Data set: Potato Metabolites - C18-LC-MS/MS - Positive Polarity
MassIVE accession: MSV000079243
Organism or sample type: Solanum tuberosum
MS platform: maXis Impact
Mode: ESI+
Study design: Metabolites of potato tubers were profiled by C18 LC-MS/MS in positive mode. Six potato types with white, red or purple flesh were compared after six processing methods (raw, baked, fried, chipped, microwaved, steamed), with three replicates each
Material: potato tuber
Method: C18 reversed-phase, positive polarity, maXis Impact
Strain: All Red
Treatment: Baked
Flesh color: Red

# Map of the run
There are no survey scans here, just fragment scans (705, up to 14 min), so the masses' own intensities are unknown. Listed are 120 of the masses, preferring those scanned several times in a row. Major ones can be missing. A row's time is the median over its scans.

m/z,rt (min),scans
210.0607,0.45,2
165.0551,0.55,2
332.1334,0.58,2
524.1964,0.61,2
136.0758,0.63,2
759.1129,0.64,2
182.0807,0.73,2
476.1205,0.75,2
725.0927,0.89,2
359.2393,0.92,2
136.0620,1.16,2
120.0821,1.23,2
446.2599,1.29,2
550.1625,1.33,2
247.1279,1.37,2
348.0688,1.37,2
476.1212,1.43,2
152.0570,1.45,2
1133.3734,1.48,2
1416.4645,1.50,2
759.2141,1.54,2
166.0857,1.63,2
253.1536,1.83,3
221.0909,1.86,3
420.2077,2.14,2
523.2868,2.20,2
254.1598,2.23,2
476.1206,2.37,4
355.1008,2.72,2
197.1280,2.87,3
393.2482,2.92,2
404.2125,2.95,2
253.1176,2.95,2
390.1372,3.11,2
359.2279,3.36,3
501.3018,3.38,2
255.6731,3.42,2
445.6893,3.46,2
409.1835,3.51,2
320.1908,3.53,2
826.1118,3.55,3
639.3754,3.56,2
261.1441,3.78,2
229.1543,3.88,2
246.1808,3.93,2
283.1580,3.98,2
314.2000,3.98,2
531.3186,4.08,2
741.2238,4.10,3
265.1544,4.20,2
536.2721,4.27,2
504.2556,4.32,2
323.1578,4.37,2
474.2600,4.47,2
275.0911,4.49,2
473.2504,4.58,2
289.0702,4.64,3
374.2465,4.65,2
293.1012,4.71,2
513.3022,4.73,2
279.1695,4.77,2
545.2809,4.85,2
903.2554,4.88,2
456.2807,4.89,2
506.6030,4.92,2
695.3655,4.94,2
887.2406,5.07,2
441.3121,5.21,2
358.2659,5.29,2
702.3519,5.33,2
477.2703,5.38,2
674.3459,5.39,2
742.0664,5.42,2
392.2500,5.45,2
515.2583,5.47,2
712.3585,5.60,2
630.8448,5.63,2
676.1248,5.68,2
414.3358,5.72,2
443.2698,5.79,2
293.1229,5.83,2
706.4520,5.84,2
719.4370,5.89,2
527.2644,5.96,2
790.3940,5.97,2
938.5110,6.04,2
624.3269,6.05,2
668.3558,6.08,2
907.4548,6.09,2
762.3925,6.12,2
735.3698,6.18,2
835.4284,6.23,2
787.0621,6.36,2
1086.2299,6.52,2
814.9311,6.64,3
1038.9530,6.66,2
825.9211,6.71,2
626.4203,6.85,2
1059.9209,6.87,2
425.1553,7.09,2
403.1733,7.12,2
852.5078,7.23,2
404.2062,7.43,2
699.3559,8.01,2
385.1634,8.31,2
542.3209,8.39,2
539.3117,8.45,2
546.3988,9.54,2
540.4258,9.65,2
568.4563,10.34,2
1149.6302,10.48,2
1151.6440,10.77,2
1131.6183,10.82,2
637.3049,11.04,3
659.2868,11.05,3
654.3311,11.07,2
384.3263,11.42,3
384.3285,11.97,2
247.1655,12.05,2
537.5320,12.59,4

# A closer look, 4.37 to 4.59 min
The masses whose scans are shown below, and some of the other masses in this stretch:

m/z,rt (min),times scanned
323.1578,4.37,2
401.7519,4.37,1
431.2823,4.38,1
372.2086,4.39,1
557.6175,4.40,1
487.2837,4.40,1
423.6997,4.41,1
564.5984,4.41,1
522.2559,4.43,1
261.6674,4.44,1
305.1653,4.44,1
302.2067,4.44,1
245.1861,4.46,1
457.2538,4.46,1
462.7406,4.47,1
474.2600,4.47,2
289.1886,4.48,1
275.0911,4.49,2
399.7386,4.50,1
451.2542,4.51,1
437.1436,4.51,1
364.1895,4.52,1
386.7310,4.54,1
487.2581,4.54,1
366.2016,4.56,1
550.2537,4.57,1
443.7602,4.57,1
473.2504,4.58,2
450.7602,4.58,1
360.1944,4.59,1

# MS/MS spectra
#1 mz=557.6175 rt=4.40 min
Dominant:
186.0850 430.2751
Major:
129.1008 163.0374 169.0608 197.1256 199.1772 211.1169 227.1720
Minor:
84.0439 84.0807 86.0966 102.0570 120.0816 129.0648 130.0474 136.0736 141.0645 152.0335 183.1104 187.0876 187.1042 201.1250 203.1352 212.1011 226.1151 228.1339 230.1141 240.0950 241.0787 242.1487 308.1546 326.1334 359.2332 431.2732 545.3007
Small ions: 86.0966 C5H12N+, 84.0807 C5H10N+, 84.0439 C4H6NO+. No confident formula. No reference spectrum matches.

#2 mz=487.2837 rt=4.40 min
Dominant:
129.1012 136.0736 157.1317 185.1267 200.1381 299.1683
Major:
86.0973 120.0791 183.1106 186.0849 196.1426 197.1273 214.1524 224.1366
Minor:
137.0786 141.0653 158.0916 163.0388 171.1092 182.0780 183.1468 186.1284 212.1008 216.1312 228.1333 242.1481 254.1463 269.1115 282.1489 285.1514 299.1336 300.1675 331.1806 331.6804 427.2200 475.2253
Small ions: 141.0653 C6H9N2O2+, 86.0973 C5H12N+. No confident formula. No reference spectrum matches.

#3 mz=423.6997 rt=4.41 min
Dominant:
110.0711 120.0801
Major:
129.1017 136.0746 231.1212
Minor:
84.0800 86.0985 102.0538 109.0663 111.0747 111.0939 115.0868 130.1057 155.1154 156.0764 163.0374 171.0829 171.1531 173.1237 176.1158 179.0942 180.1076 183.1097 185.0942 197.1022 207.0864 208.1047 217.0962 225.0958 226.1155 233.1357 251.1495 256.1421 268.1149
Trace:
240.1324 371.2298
Small ions: 115.0868 C5H11N2O+, 102.0538 C4H8NO2+, 84.0800 C5H10N+. No confident formula. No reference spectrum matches.

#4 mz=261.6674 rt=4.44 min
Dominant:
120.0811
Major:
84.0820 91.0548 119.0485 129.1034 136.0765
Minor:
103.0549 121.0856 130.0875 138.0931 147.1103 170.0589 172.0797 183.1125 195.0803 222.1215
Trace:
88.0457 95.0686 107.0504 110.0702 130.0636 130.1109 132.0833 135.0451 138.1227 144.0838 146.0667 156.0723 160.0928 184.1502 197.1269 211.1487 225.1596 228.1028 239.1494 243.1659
No confident formula. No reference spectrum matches.

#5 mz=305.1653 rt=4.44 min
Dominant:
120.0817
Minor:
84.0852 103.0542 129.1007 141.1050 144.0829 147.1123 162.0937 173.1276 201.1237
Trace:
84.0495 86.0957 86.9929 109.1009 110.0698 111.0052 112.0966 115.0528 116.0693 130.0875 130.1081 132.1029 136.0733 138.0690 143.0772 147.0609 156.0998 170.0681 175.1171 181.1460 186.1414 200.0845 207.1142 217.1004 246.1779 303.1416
Small ions: 132.1029 C6H14NO2+, 109.1009 C8H13+, 103.0542 C8H7+, 86.0957 C5H12N+. No confident formula. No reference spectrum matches.

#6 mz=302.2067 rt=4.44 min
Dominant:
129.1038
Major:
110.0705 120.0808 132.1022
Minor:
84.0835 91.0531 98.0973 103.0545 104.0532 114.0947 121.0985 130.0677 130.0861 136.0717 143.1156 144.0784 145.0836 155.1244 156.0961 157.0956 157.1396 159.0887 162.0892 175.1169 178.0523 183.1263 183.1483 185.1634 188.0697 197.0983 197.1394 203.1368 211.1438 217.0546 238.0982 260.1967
Best ion formula, uncertain: C14H28N3O4+. The call may need more than this one scan.

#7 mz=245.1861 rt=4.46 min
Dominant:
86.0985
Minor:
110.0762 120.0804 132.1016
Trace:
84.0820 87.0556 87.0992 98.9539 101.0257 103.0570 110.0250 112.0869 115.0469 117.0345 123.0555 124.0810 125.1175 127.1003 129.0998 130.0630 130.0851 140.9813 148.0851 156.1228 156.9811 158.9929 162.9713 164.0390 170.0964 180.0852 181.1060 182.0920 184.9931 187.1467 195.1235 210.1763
Ion C12H25N2O3+, likely [M+H]+ of C12H24N2O3; structure open. Some main peaks are unassigned, so the spectrum may be mixed.

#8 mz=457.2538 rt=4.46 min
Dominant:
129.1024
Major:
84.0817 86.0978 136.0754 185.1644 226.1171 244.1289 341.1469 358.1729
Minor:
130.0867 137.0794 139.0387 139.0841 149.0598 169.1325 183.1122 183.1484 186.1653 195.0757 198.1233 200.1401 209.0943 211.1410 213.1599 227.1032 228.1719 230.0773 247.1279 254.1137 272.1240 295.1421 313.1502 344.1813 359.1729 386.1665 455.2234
Small ions: 130.0867 C6H12NO2+, 84.0817 C5H10N+. No confident formula. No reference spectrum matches.

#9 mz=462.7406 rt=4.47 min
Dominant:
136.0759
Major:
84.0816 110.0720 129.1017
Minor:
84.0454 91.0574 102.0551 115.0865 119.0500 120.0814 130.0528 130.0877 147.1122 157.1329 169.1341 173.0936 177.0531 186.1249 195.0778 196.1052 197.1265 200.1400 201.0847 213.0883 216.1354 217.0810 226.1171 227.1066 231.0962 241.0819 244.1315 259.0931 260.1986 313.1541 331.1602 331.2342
Small ions: 169.1341 C9H17N2O+, 147.1122 C6H15N2O2+, 115.0865 C5H11N2O+, 102.0551 C4H8NO2+, 84.0816 C5H10N+, 84.0454 C4H6NO+. No confident formula. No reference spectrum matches.

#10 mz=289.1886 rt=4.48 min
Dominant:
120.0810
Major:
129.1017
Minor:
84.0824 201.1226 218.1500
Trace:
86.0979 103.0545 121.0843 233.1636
No confident formula. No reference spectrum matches.

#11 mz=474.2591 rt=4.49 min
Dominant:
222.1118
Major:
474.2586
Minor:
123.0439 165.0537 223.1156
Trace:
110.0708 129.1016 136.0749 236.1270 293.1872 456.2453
Likely Di-dihydrocaffeoyl spermidine, O=C(CCc1ccc(O)c(O)c1)NCCCCNCCCNC(=O)CCc1ccc(O)c(O)c1 (C25H35N3O6, [M+H]+).
Assigned peaks: 110.0708 C5H8N3+; 123.0439 C7H7O2+; 136.0749 C8H10NO+; 165.0537 C9H9O3+; 222.1118 C12H16NO3+; 236.1270 C13H18NO3+; 456.2453 C25H34N3O5+ (loss of H2O); 474.2586 C25H36N3O6+ (precursor)
Candidates for C25H35N3O6 [M+H]+, with the chance of each: 0.78 Di-dihydrocaffeoyl spermidine, O=C(CCc1ccc(O)c(O)c1)NCCCCNCCCNC(=O)CCc1ccc(O)c(O)c1; 0.06 NCCCCN(CCCNC(=O)CCc1ccc(O)c(O)c1)C(=O)CCc1ccc(O)c(O)c1; 0.03 NCCCNCCCCN(C(=O)CCc1ccc(O)c(O)c1)C(=O)CCc1ccc(O)c(O)c1; 0.03 NCCCN(CCCCNC(=O)CCc1ccc(O)c(O)c1)C(=O)CCc1ccc(O)c(O)c1; 0.10 other

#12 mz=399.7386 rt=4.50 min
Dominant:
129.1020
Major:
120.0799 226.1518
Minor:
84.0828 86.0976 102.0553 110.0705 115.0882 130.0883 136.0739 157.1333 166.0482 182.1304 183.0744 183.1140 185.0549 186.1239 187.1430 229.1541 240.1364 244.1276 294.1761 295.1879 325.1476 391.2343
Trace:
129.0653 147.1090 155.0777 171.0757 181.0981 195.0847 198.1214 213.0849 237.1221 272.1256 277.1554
Small ions: 129.0653 C5H9N2O2+, 102.0553 C4H8NO2+. No confident formula. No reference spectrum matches.

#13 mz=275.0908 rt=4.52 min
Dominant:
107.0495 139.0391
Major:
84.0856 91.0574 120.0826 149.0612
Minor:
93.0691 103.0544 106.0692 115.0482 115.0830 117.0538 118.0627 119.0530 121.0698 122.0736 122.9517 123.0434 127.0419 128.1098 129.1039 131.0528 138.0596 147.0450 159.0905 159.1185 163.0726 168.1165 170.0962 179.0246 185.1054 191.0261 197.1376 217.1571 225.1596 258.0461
Small ions: 170.0962 C12H12N+, 117.0538 C5H9O3+, 107.0495 C7H7O+, 103.0544 C8H7+. No confident formula. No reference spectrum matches.

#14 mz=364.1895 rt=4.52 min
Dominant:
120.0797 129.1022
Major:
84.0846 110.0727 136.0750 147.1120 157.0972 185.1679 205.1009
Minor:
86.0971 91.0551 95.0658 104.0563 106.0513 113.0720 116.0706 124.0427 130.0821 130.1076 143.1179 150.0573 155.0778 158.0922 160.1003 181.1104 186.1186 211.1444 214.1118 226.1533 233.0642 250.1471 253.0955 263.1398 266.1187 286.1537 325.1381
Small ions: 147.1120 C6H15N2O2+, 116.0706 C5H10NO2+, 113.0720 C5H9N2O+, 91.0551 C7H7+, 86.0971 C5H12N+. No confident formula. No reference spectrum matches.

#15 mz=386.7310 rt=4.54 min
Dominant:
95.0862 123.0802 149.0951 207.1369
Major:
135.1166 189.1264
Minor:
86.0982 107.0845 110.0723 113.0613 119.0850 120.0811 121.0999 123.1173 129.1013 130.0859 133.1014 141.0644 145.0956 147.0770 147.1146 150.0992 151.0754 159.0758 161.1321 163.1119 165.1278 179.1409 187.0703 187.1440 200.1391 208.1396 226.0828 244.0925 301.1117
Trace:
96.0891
Small ions: 165.1278 C11H17O+, 161.1321 C12H17+, 159.0758 C6H11N2O3+, 145.0956 C6H13N2O2+, 135.1166 C10H15+, 133.1014 C10H13+, 123.1173 C9H15+, 119.0850 C9H11+, 95.0862 C7H11+. No confident formula. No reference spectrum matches.

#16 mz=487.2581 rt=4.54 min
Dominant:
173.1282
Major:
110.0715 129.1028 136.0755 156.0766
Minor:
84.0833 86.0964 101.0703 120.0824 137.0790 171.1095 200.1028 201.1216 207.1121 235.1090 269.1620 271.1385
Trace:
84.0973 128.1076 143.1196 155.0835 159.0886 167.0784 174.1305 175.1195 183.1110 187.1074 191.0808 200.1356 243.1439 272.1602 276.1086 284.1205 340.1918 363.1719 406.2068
Small ions: 128.1076 C7H14NO+, 101.0703 C4H9N2O+, 86.0964 C5H12N+. No confident formula. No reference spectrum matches.

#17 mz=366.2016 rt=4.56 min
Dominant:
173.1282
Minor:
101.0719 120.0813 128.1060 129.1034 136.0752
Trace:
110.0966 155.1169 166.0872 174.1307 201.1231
Ion C18H28N3O5+, likely [M+H]+ of C18H27N3O5; structure open. This scan alone may not settle the call.
Assigned peaks: 101.0719 C4H9N2O+; 110.0966 C7H12N+; 128.1060 C7H14NO+; 136.0752 C8H10NO+; 155.1169 C8H15N2O+; 166.0872 C9H12NO2+; 173.1282 C8H17N2O2+; 201.1231 C9H17N2O3+
Candidates for C18H27N3O5 [M+H]+, with the chance of each: 0.43 Thr-Val-Phe, CC(C)C(NC(=O)C(N)C(C)O)C(=O)NC(Cc1ccccc1)C(=O)O; 0.57 other

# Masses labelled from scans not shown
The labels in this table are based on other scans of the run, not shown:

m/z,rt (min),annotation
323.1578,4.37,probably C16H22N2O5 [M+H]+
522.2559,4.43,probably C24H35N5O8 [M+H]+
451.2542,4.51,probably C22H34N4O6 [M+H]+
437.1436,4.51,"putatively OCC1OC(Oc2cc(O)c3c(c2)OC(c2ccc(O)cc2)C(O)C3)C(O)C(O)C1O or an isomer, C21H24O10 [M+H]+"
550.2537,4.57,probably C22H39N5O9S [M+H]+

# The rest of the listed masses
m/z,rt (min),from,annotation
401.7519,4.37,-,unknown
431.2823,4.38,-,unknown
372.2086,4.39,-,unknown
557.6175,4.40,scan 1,unknown
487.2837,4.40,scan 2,unknown
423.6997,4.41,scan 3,unknown
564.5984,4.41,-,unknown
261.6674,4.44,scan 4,unknown
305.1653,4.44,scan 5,unknown
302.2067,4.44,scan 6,tentatively C14H28N3O4+
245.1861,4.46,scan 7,probably C12H24N2O3 [M+H]+ (the spectrum may be mixed)
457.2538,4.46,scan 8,unknown
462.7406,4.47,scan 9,unknown
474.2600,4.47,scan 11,"likely Di-dihydrocaffeoyl spermidine, C25H35N3O6 [M+H]+"
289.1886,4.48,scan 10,unknown
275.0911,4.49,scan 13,unknown
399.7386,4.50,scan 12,unknown
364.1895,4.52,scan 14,unknown
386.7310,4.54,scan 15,unknown
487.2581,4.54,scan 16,unknown
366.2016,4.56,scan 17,probably C18H27N3O5 [M+H]+
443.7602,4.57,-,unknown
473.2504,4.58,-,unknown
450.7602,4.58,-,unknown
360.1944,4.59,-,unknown